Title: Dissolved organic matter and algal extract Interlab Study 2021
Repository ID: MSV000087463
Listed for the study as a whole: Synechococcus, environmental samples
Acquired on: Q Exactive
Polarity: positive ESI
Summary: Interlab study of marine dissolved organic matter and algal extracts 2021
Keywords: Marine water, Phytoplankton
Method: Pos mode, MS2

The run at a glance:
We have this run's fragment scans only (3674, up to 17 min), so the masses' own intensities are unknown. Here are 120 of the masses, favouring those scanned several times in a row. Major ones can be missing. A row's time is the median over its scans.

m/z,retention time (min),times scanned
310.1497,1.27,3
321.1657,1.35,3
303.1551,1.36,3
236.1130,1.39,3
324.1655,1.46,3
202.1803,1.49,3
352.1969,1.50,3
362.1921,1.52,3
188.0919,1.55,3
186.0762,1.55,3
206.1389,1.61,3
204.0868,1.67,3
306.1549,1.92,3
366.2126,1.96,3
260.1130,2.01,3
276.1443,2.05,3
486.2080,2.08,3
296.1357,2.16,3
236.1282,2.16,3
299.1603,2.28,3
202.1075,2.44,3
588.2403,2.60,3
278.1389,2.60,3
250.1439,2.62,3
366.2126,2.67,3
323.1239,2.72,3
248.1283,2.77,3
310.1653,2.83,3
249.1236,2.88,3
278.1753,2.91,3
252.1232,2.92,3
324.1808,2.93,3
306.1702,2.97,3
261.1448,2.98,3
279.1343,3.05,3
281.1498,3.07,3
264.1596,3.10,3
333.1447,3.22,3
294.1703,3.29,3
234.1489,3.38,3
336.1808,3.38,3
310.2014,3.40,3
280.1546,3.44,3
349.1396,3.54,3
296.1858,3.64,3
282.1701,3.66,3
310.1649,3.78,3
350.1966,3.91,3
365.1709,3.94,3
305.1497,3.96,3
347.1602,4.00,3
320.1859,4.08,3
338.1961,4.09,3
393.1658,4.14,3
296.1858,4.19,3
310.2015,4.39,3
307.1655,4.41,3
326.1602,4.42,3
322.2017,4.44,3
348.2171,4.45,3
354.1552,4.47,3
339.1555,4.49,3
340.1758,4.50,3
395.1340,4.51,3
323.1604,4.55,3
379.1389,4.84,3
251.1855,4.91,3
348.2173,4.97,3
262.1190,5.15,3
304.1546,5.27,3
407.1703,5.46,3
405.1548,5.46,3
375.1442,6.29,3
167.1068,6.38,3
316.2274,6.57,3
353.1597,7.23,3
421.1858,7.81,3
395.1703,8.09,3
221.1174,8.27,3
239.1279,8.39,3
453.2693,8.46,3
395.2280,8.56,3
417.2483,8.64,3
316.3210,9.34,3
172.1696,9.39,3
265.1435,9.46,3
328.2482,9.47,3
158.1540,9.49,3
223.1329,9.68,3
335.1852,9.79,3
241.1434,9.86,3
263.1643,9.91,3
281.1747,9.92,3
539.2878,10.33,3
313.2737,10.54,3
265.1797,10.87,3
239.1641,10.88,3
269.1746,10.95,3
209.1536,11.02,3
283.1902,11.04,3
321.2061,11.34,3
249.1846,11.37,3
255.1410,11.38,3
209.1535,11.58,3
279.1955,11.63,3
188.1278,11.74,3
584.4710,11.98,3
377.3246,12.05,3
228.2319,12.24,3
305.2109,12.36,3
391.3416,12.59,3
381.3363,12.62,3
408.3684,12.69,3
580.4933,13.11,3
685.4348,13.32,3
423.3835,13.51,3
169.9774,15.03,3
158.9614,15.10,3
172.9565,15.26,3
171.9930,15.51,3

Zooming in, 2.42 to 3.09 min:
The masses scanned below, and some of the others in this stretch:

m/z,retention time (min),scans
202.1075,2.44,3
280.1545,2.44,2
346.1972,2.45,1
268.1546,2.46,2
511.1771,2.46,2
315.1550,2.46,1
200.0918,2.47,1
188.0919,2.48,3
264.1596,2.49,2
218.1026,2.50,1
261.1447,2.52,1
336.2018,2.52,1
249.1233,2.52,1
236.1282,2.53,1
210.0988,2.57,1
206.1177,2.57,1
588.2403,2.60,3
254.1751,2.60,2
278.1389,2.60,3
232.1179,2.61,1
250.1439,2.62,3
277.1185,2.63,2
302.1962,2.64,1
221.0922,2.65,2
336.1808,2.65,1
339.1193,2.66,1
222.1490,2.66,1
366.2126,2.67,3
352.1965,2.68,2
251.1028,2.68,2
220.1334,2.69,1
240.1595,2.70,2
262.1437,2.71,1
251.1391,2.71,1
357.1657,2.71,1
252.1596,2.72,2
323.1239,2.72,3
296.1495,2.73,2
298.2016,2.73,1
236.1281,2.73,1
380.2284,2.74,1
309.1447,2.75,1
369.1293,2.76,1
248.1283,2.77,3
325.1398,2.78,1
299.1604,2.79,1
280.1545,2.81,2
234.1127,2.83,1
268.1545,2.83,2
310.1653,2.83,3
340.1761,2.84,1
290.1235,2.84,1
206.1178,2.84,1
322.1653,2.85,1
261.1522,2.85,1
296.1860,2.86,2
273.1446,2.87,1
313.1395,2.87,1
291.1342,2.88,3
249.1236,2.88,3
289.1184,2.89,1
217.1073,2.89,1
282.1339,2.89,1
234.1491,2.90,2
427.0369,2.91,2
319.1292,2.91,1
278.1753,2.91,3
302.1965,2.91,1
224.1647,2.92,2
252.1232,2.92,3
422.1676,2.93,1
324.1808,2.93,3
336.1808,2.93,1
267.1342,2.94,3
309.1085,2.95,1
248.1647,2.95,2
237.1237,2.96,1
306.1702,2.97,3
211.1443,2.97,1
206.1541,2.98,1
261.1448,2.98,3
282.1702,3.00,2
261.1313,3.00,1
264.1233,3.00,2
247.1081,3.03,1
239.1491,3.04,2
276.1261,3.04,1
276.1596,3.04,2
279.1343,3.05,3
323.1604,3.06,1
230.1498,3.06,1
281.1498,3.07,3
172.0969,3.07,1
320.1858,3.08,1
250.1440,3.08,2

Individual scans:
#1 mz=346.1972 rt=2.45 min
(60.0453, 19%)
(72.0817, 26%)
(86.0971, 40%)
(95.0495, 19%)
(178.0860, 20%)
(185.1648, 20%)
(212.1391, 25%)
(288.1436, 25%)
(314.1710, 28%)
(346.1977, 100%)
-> C15H28N3O6+; most likely C15H27N3O6 as [M+H]+. No structure assigned.
Structure candidates for C15H27N3O6 [M+H]+, most likely first: O=C(O)CCN1CCN(CCC(=O)O)CCN(CCC(=O)O)CC1 0.14; Ile-Val-Asp, CCC(C)C(N)C(=O)NC(C(=O)NC(CC(=O)O)C(=O)O)C(C)C 0.08; Leu-Val-Asp, CC(C)CC(N)C(=O)NC(C(=O)NC(CC(=O)O)C(=O)O)C(C)C 0.04; other 0.74
Peak assignments: 346.1977: C15H28N3O6+ precursor; 314.1710: C14H24N3O5+ (CH4O lost); 212.1391: C10H18N3O2+ (C5H10O4 lost); 185.1648: C10H21N2O+ (C5H7NO5 lost); 178.0860: C10H12NO2+; 95.0495: C6H7O+; 86.0971: C5H12N+; 72.0817: C4H10N+; 60.0453: C2H6NO+

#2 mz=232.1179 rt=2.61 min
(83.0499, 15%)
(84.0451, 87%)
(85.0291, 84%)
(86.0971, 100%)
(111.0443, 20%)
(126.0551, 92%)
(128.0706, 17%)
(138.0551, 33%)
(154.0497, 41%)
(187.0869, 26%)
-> The ion is C10H18NO5+.
Peak assignments: 154.0497: C7H8NO3+; 138.0551: C7H8NO2+; 128.0706: C6H10NO2+ (C4H8O3 lost); 126.0551: C6H8NO2+ (C4H10O3 lost); 111.0443: C6H7O2+ (C4H11NO3 lost); 86.0971: C5H12N+ (C5H6O5 lost); 85.0291: C4H5O2+ (C6H13NO3 lost); 84.0451: C4H6NO+ (C6H12O4 lost); 83.0499: C5H7O+ (C5H11NO4 lost)

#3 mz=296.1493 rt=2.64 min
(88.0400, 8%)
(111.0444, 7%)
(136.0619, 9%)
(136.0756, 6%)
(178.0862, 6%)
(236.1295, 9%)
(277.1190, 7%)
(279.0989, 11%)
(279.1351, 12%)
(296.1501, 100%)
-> Ion formula probably C15H22NO5+. This scan alone may not settle the call.
Peak assignments: 296.1501: C15H22NO5+ precursor; 236.1295: C13H18NO3+ (C2H4O2 lost); 178.0862: C10H12NO2+ (C5H10O3 lost); 136.0756: C8H10NO+ (C7H12O4 lost); 111.0444: C6H7O2+ (C9H15NO3 lost); 88.0400: C3H6NO2+

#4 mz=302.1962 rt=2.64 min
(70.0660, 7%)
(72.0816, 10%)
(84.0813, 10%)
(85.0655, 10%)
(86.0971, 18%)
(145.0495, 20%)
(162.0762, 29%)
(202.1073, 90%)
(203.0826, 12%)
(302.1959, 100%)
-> C15H28NO5+; most likely C15H27NO5 as [M+H]+. No structure assigned.
Structure candidates for C15H27NO5 [M+H]+, most likely first: CC1(C)CC(O)CC(C)(C)N1CCOC(=O)CCOC=O 0.38; CC1(C)CC(O)CC(C)(C)N1CCOC(=O)CCC(=O)O 0.18; other 0.44
Peak assignments: 302.1959: C15H28NO5+ precursor; 202.1073: C9H16NO4+ (C6H12O lost); 162.0762: C6H12NO4+ (C9H16O lost); 145.0495: C6H9O4+ (C9H19NO lost); 86.0971: C5H12N+; 85.0655: C5H9O+; 84.0813: C5H10N+; 72.0816: C4H10N+; 70.0660: C4H8N+

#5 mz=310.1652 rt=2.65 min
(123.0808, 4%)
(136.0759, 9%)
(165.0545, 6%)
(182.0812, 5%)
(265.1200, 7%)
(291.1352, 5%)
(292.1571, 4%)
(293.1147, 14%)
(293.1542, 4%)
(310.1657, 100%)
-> Ion formula probably C16H24NO5+. This scan alone may not settle the call.
Peak assignments: 310.1657: C16H24NO5+ precursor; 182.0812: C9H12NO3+ (C7H12O2 lost); 165.0545: C9H9O3+ (C7H15NO2 lost); 136.0759: C8H10NO+ (C8H14O4 lost)

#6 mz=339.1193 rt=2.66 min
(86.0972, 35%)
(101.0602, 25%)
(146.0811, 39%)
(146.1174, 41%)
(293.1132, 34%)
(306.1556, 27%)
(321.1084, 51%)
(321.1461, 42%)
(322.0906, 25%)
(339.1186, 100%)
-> Ion formula probably C15H19N2O7+.
Structure candidates for C15H18N2O7 [M+H]+, most likely first: COc1cc(N2C(=O)NC(CCC(=O)O)C2=O)cc(OC)c1OC 0.18; other 0.82
Peak assignments: 339.1186: C15H19N2O7+ precursor; 321.1084: C15H17N2O6+ (H2O lost); 293.1132: C14H17N2O5+ (CH2O2 lost); 146.0811: C6H12NO3+ (C9H7NO4 lost); 101.0602: C5H9O2+; 86.0972: C5H12N+

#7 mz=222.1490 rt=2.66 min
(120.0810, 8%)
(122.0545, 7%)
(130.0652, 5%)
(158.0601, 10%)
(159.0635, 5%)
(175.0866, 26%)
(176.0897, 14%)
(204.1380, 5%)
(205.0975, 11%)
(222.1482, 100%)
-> Ion formula probably C13H20NO2+.

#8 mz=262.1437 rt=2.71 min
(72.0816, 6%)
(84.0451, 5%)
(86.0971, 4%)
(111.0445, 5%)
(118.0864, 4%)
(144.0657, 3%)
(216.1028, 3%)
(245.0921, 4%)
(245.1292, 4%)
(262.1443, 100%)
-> The ion is C15H20NO3+.
Peak assignments: 262.1443: C15H20NO3+ precursor; 216.1028: C13H14NO2+ (C2H6O lost); 144.0657: C6H10NO3+ (C9H10 lost); 118.0864: C5H12NO2+ (C10H8O lost); 111.0445: C6H7O2+ (C9H13NO lost); 86.0971: C5H12N+ (C10H8O3 lost); 84.0451: C4H6NO+ (C11H14O2 lost); 72.0816: C4H10N+ (C11H10O3 lost)

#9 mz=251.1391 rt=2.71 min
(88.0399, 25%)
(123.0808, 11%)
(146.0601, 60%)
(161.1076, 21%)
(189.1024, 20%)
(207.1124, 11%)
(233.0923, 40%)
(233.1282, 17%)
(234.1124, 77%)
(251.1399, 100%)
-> C13H19N2O3+; most likely C13H18N2O3 as [M+H]+. No structure assigned.
Peak assignments: 251.1399: C13H19N2O3+ precursor; 234.1124: C13H16NO3+ (NH3 lost); 189.1024: C11H13N2O+ (C2H6O2 lost); 161.1076: C10H13N2+ (C3H6O3 lost); 146.0601: C9H8NO+ (C4H11NO2 lost); 88.0399: C3H6NO2+ (C10H13NO lost)

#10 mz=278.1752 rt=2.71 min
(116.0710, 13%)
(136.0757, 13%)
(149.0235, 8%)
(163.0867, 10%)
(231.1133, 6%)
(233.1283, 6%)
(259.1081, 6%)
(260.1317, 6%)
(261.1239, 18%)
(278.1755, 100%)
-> C16H24NO3+; most likely C16H23NO3 as [M+H]+. No structure assigned.
Peak assignments: 278.1755: C16H24NO3+ precursor; 149.0235: C8H5O3+ (C8H19N lost); 136.0757: C8H10NO+ (C8H14O2 lost); 116.0710: C5H10NO2+ (C11H14O lost)

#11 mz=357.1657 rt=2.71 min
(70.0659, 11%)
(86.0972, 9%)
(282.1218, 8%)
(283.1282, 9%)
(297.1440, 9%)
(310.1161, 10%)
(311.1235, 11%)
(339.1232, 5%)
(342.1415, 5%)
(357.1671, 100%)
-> Ion formula probably C16H25N2O7+.
Peak assignments: 357.1671: C16H25N2O7+ precursor; 311.1235: C14H19N2O6+ (C2H6O lost); 310.1161: C14H18N2O6+•; 282.1218: C13H18N2O5+•; 86.0972: C5H12N+; 70.0659: C4H8N+

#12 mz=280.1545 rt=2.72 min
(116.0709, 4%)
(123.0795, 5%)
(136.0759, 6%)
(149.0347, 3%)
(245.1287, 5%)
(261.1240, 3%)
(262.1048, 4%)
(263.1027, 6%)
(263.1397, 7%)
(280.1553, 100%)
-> Ion formula probably C15H22NO4+.

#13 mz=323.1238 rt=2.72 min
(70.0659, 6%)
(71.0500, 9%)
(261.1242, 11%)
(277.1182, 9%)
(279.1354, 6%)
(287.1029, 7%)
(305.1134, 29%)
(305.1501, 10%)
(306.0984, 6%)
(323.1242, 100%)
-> C15H19N2O6+; most likely C15H18N2O6 as [M+H]+. No structure assigned.
Structure candidates for C15H18N2O6 [M+H]+, most likely first: Dietziamide B, CC=C1NC(=O)C(C(C2=C(O)C(=CC)NC2=O)C(O)CO)=C1O 0.14; O=C(O)C1=NC(C(=O)O)CC(C=CN2CCCCC2C(=O)O)=C1 (in silico) 0.05; O=C(O)C(Cc1ccc(O)cc1)NC(=O)C1CCCN1C(=O)O (in silico) 0.04; other 0.77
Peak assignments: 323.1242: C15H19N2O6+ precursor; 306.0984: C15H16NO6+ (NH3 lost); 305.1134: C15H17N2O5+ (H2O lost); 287.1029: C15H15N2O4+ (2 H2O lost); 279.1354: C14H19N2O4+ (CO2 lost); 277.1182: C14H17N2O4+ (CH2O2 lost); 261.1242: C14H17N2O3+ (CH2O3 lost); 71.0500: C4H7O+; 70.0659: C4H8N+

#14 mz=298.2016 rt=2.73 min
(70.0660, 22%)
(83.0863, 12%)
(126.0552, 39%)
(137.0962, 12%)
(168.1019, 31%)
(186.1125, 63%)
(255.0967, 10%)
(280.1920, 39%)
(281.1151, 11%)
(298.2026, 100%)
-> C16H28NO4+; most likely C16H27NO4 as [M+H]+. No structure assigned.
Peak assignments: 298.2026: C16H28NO4+ precursor; 280.1920: C16H26NO3+ (H2O lost); 186.1125: C9H16NO3+ (C7H12O lost); 168.1019: C9H14NO2+ (C7H14O2 lost); 137.0962: C9H13O+ (C7H15NO3 lost); 126.0552: C6H8NO2+ (C10H20O2 lost); 83.0863: C6H11+; 70.0660: C4H8N+

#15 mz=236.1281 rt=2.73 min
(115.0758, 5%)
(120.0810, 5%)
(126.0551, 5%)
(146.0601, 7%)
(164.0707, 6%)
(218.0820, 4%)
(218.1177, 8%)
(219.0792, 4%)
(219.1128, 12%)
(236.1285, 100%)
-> C13H18NO3+; most likely C13H17NO3 as [M+H]+. No structure assigned.
Peak assignments: 236.1285: C13H18NO3+ precursor; 218.1177: C13H16NO2+ (H2O lost); 164.0707: C9H10NO2+ (C4H8O lost); 146.0601: C9H8NO+ (C4H10O2 lost); 126.0551: C6H8NO2+ (C7H10O lost); 120.0810: C8H10N+ (C5H8O3 lost); 115.0758: C6H11O2+ (C7H7NO lost)

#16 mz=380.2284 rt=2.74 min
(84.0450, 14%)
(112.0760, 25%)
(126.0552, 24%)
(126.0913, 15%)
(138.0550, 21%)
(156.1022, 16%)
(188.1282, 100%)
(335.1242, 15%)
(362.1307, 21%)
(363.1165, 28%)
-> Ion formula probably C17H34NO8+. The call may need more than this one scan.
Peak assignments: 188.1282: C9H18NO3+ (C8H16O5 lost); 156.1022: C8H14NO2+

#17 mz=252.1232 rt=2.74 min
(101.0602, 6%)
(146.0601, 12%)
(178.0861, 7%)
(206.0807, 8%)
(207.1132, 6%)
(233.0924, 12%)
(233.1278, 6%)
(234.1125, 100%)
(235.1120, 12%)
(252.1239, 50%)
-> C13H18NO4+; most likely C13H17NO4 as [M+H]+. No structure assigned. This scan alone may not settle the call.
Peak assignments: 252.1239: C13H18NO4+ precursor; 234.1125: C13H16NO3+ (H2O lost); 178.0861: C10H12NO2+ (C3H6O2 lost); 146.0601: C9H8NO+ (C4H10O3 lost); 101.0602: C5H9O2+ (C8H9NO2 lost)

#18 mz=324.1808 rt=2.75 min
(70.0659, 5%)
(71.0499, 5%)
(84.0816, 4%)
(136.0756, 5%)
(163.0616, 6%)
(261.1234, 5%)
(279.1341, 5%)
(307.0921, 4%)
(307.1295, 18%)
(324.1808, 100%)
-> Ion formula probably C17H26NO5+.

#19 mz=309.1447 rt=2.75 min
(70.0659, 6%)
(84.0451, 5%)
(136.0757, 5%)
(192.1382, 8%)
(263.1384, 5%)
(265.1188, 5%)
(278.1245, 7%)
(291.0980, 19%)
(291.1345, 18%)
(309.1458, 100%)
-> C15H21N2O5+; most likely C15H20N2O5 as [M+H]+. No structure assigned.
Peak assignments: 309.1458: C15H21N2O5+ precursor; 291.1345: C15H19N2O4+ (H2O lost); 265.1188: C13H17N2O4+ (C2H4O lost); 192.1382: C12H18NO+ (C3H3NO4 lost); 136.0757: C8H10NO+ (C7H11NO4 lost); 84.0451: C4H6NO+; 70.0659: C4H8N+

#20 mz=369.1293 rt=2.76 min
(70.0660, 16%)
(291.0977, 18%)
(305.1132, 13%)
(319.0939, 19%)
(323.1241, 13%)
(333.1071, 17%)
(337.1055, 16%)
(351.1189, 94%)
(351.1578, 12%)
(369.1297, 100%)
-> C16H21N2O8+; most likely C16H20N2O8 as [M+H]+. No structure assigned.
Peak assignments: 369.1297: C16H21N2O8+ precursor; 351.1189: C16H19N2O7+ (H2O lost); 323.1241: C15H19N2O6+ (CH2O2 lost); 319.0939: C15H15N2O6+; 305.1132: C15H17N2O5+ (CH2O2 + H2O lost); 291.0977: C14H15N2O5+ (C2H6O3 lost); 70.0660: C4H8N+

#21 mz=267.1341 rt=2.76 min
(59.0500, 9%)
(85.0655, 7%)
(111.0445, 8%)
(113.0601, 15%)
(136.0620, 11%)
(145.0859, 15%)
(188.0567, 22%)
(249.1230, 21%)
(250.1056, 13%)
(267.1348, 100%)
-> C13H19N2O4+; most likely C13H18N2O4 as [M+H]+. No structure assigned.
Peak assignments: 267.1348: C13H19N2O4+ precursor; 145.0859: C7H13O3+ (C6H6N2O lost); 113.0601: C6H9O2+ (C7H10N2O2 lost); 111.0445: C6H7O2+ (C7H12N2O2 lost); 85.0655: C5H9O+ (C8H10N2O3 lost); 59.0500: C3H7O+

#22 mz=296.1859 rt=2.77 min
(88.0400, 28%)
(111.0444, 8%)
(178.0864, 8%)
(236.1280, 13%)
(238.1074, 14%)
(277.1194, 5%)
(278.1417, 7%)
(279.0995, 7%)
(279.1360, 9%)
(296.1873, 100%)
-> The ion is C16H26NO4+.
Peak assignments: 296.1873: C16H26NO4+ precursor; 238.1074: C12H16NO4+ (C4H10 lost); 236.1280: C13H18NO3+ (C3H8O lost); 178.0864: C10H12NO2+ (C6H14O2 lost); 111.0444: C6H7O2+ (C10H19NO2 lost); 88.0400: C3H6NO2+

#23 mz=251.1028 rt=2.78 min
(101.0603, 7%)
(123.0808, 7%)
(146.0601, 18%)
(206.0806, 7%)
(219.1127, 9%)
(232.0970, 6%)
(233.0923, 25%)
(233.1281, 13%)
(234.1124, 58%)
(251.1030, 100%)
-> The ion is C12H15N2O4+.

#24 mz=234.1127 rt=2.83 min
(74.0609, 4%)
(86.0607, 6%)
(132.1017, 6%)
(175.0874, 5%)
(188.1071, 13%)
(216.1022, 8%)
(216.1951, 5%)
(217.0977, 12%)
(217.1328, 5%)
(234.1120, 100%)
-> The ion is C13H16NO3+.
Peak assignments: 234.1120: C13H16NO3+ precursor; 216.1022: C13H14NO2+ (H2O lost); 188.1071: C12H14NO+ (CH2O2 lost); 86.0607: C4H8NO+ (C9H8O2 lost); 74.0609: C3H8NO+ (C10H8O2 lost)

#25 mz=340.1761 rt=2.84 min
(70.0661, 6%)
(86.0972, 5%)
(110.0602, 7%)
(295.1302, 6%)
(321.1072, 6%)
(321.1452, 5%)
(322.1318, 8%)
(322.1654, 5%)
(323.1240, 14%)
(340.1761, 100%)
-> Likely metal adduct ion.

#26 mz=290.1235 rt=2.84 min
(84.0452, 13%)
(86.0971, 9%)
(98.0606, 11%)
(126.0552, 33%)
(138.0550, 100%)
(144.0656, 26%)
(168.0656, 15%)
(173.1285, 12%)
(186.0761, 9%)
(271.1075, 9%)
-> The ion is C12H20NO7+.
Structure candidates for C12H19NO7 [M+H]+, most likely first: C=C(C)C(=O)OC1OC(CO)C(O)C(O)C1NC(C)=O 0.08; CC(=O)N(C(=O)C1CC1)C1C(O)OC(CO)C(O)C1O (in silico) 0.04; C=C(C)C(=O)OCC1OC(O)C(NC(C)=O)C(O)C1O 0.03; other 0.85
Peak assignments: 186.0761: C8H12NO4+ (C4H8O3 lost); 168.0656: C8H10NO3+ (C4H10O4 lost); 144.0656: C6H10NO3+ (C6H10O4 lost); 138.0550: C7H8NO2+ (C5H12O5 lost); 126.0552: C6H8NO2+ (C6H12O5 lost); 98.0606: C5H8NO+ (C7H12O6 lost); 86.0971: C5H12N+; 84.0452: C4H6NO+

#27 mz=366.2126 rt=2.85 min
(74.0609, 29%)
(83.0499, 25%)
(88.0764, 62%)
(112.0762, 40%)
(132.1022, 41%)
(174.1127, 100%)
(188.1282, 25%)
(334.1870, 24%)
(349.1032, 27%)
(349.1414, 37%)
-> Tentatively COC1C(C)OC(OC2C(C)OC(O)C(O)C2N(C)C)C(OC)C1O or a related isomer (C16H31NO8, [M+H]+).
Peak assignments: 334.1870: C15H28NO7+ (CH4O lost); 188.1282: C9H18NO3+ (C7H14O5 lost); 174.1127: C8H16NO3+ (C8H16O5 lost); 132.1022: C6H14NO2+; 112.0762: C6H10NO+; 88.0764: C4H10NO+; 83.0499: C5H7O+; 74.0609: C3H8NO+

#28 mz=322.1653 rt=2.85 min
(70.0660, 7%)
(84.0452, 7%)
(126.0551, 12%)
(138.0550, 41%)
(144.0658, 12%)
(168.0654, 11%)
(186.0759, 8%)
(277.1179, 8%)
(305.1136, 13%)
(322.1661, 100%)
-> Ion formula probably C17H24NO5+. The call may need more than this one scan.
Peak assignments: 322.1661: C17H24NO5+ precursor; 186.0759: C8H12NO4+ (C9H12O lost); 168.0654: C8H10NO3+ (C9H14O2 lost); 144.0658: C6H10NO3+ (C11H14O2 lost); 138.0550: C7H8NO2+ (C10H16O3 lost); 126.0551: C6H8NO2+ (C11H16O3 lost); 84.0452: C4H6NO+; 70.0660: C4H8N+

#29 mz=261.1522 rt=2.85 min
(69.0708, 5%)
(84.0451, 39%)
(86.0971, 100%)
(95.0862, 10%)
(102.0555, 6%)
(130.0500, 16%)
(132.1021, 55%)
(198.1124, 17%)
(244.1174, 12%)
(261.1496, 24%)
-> By mass alone: 132.1021 C6H14NO2+, 95.0862 C7H11+.

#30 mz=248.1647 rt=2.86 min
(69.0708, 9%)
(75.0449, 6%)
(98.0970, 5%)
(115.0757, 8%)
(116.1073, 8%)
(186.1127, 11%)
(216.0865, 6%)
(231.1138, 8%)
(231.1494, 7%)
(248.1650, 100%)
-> Ion formula probably C15H22NO2+.
Peak assignments: 248.1650: C15H22NO2+ precursor; 116.1073: C6H14NO+ (C9H8O lost); 115.0757: C6H11O2+ (C9H11N lost); 98.0970: C6H12N+ (C9H10O2 lost); 75.0449: C3H7O2+ (C12H15N lost); 69.0708: C5H9+ (C10H13NO2 lost)

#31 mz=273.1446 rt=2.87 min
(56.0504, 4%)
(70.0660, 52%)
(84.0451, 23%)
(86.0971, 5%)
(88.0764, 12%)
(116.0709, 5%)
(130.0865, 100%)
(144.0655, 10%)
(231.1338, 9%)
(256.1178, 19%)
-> C12H21N2O5+; most likely C12H20N2O5 as [M+H]+. No structure assigned.
Structure candidates for C12H20N2O5 [M+H]+, most likely first: COC(=O)C(N)CCC(=O)N1CCCC1C(=O)OC (in silico) 0.17; other 0.83
Peak assignments: 256.1178: C12H18NO5+ (NH3 lost); 231.1338: C10H19N2O4+ (C2H2O lost); 144.0655: C6H10NO3+ (C6H11NO2 lost); 130.0865: C6H12NO2+ (C6H9NO3 lost); 116.0709: C5H10NO2+ (C7H11NO3 lost); 88.0764: C4H10NO+ (C8H11NO4 lost); 86.0971: C5H12N+ (C7H9NO5 lost); 84.0451: C4H6NO+ (C8H15NO4 lost); 70.0660: C4H8N+; 56.0504: C3H6N+

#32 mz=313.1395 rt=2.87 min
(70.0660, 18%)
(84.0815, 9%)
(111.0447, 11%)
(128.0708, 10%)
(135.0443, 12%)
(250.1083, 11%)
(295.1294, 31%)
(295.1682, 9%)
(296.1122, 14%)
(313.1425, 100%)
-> Neutral losses: H2O to 295.1294. By mass alone: 128.0708 C6H10NO2+, 111.0447 C6H7O2+, 84.0815 C5H10N+. Commonly read as 84.0815 (lysine or pipecolate immonium), though other structures fit.

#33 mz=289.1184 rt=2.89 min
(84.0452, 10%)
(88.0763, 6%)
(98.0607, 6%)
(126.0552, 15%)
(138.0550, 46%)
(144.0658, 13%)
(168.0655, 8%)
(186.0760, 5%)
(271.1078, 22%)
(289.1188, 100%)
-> Ion formula probably C15H17N2O4+.
Peak assignments: 289.1188: C15H17N2O4+ precursor; 271.1078: C15H15N2O3+ (H2O lost); 186.0760: C8H12NO4+ (C7H5N lost); 168.0655: C8H10NO3+ (C7H7NO lost); 144.0658: C6H10NO3+ (C9H7NO lost); 138.0550: C7H8NO2+ (C8H9NO2 lost); 126.0552: C6H8NO2+ (C9H9NO2 lost); 98.0607: C5H8NO+ (C10H9NO3 lost); 88.0763: C4H10NO+; 84.0452: C4H6NO+

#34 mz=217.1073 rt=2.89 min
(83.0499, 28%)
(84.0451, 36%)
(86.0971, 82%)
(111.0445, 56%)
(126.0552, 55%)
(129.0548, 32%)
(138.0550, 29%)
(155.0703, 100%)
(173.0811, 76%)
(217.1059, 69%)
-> By mass alone: 138.0550 C7H8NO2+, 129.0548 C6H9O3+, 111.0445 C6H7O2+, 86.0971 C5H12N+, 84.0451 C4H6NO+, 83.0499 C5H7O+. Commonly read as 86.0971 (leucine or isoleucine immonium), 84.0451 (glutamate or glutamine fragment), though other structures fit.

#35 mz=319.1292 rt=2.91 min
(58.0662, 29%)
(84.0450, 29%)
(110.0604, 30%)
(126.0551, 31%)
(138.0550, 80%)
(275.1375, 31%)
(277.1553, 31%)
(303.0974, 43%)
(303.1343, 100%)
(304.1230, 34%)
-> Ion formula probably C16H19N2O5+. This scan alone may not settle the call.
Peak assignments: 303.0974: C15H15N2O5+ (CH4 lost); 138.0550: C7H8NO2+ (C9H11NO3 lost); 126.0551: C6H8NO2+ (C10H11NO3 lost); 110.0604: C6H8NO+; 84.0450: C4H6NO+; 58.0662: C3H8N+

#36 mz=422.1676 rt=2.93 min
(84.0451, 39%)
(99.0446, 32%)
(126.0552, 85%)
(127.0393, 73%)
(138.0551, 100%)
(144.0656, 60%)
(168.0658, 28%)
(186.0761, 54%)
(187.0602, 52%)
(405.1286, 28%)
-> The ion is C17H28NO11+. Class: Organooxygen compounds.
Peak assignments: 187.0602: C8H11O5+; 186.0761: C8H12NO4+; 168.0658: C8H10NO3+; 144.0656: C6H10NO3+; 138.0551: C7H8NO2+; 127.0393: C6H7O3+; 126.0552: C6H8NO2+; 99.0446: C5H7O2+; 84.0451: C4H6NO+

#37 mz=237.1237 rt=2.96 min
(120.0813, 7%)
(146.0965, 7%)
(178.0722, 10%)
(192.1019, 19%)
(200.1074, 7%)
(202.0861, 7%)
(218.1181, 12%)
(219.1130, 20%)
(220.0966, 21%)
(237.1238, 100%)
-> The ion is C12H17N2O3+.
Peak assignments: 237.1238: C12H17N2O3+ precursor; 220.0966: C12H14NO3+ (NH3 lost); 219.1130: C12H15N2O2+ (H2O lost); 202.0861: C12H12NO2+ (H2O + NH3 lost); 192.1019: C11H14NO2+ (CH3NO lost); 146.0965: C10H12N+ (C2H5NO3 lost); 120.0813: C8H10N+ (C4H7NO3 lost)

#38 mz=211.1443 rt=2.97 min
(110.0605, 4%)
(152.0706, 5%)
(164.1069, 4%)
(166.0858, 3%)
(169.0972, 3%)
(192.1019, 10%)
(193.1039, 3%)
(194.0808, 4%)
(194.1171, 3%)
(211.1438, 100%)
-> The ion is C11H19N2O2+.
Peak assignments: 211.1438: C11H19N2O2+ precursor; 169.0972: C8H13N2O2+ (C3H6 lost); 166.0858: C9H12NO2+ (C2H7N lost); 164.1069: C10H14NO+ (CH5NO lost); 152.0706: C8H10NO2+ (C3H9N lost); 110.0605: C6H8NO+ (C5H11NO lost)

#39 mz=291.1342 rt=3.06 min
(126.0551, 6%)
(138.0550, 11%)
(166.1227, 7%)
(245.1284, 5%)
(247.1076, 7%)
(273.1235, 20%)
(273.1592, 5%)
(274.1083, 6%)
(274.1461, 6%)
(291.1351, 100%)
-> The ion is C15H19N2O4+.
Peak assignments: 291.1351: C15H19N2O4+ precursor; 274.1083: C15H16NO4+ (NH3 lost); 273.1235: C15H17N2O3+ (H2O lost); 247.1076: C13H15N2O3+ (C2H4O lost); 245.1284: C14H17N2O2+ (CH2O2 lost); 166.1227: C10H16NO+ (C5H3NO3 lost); 138.0550: C7H8NO2+ (C8H11NO2 lost); 126.0551: C6H8NO2+ (C9H11NO2 lost)

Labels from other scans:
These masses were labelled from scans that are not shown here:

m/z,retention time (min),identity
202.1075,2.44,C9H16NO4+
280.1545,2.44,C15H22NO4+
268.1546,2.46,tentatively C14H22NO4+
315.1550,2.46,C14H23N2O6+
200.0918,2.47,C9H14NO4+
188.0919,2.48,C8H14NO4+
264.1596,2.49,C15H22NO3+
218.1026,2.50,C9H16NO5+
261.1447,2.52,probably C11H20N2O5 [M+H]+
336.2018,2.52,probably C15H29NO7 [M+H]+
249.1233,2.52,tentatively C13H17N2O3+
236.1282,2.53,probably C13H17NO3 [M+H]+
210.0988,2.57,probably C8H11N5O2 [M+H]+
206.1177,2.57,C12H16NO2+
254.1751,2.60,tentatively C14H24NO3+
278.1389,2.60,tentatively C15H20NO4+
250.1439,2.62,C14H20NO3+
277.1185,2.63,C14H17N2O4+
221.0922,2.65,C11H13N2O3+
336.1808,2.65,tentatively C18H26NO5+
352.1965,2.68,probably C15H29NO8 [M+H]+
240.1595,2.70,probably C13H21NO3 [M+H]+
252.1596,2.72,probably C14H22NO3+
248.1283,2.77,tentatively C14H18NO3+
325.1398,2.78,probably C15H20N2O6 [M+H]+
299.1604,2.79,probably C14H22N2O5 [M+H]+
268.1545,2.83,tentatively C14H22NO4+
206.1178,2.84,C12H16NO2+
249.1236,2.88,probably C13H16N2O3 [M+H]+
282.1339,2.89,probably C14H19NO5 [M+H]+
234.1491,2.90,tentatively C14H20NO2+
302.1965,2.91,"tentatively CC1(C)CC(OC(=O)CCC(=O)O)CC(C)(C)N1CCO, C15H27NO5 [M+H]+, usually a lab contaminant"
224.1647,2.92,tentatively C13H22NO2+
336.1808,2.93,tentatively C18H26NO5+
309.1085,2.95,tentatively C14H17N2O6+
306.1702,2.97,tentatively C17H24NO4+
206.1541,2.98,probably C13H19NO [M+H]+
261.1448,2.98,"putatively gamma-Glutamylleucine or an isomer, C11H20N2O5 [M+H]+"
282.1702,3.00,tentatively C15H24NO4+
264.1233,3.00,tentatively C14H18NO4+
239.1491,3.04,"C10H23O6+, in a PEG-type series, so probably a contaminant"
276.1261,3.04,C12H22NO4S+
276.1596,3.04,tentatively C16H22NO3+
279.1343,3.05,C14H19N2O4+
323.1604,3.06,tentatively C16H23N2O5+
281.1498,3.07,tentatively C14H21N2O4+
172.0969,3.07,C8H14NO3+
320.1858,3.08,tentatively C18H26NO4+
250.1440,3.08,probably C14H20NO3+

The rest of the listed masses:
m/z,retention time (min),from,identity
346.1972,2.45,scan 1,probably C15H27N3O6 [M+H]+
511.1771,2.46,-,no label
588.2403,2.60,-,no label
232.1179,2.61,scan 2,C10H18NO5+
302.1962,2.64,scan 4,probably C15H27NO5 [M+H]+
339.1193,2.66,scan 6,tentatively C15H19N2O7+
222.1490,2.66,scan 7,tentatively C13H20NO2+
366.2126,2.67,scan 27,"tentatively COC1C(C)OC(OC2C(C)OC(O)C(O)C2N(C)C)C(OC)C1O or an isomer, C16H31NO8 [M+H]+"
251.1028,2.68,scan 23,probably C12H15N2O4+
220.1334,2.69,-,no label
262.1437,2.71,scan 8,C15H20NO3+
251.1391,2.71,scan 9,probably C13H18N2O3 [M+H]+
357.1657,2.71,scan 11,tentatively C16H25N2O7+
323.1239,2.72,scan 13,probably C15H18N2O6 [M+H]+
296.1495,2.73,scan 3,tentatively C15H22NO5+
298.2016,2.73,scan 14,probably C16H27NO4 [M+H]+
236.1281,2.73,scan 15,probably C13H17NO3 [M+H]+
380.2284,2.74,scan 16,tentatively C17H34NO8+
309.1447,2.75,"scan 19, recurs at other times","probably C15H20N2O5 [M+H]+ (perhaps background, or a peak's tail)"
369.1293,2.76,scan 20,probably C16H20N2O8 [M+H]+
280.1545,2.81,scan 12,tentatively C15H22NO4+
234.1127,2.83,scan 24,C13H16NO3+
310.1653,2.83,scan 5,tentatively C16H24NO5+
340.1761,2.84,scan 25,probably a metal adduct ion
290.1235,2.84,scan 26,C12H20NO7+
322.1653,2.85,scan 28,tentatively C17H24NO5+
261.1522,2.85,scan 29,no label
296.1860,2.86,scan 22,C16H26NO4+
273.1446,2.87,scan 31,probably C12H20N2O5 [M+H]+
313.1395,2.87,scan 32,no label
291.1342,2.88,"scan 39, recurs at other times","C15H19N2O4+ (perhaps background, or a peak's tail)"
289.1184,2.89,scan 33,tentatively C15H17N2O4+
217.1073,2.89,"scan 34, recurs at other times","no label (perhaps background, or a peak's tail)"
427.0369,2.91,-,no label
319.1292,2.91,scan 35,tentatively C16H19N2O5+
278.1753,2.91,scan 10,probably C16H23NO3 [M+H]+
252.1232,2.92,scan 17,probably C13H17NO4 [M+H]+
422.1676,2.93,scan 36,C17H28NO11+
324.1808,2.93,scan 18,tentatively C17H26NO5+
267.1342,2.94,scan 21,probably C13H18N2O4 [M+H]+
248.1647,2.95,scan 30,tentatively C15H22NO2+
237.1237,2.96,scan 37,C12H17N2O3+
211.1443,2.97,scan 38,C11H19N2O2+
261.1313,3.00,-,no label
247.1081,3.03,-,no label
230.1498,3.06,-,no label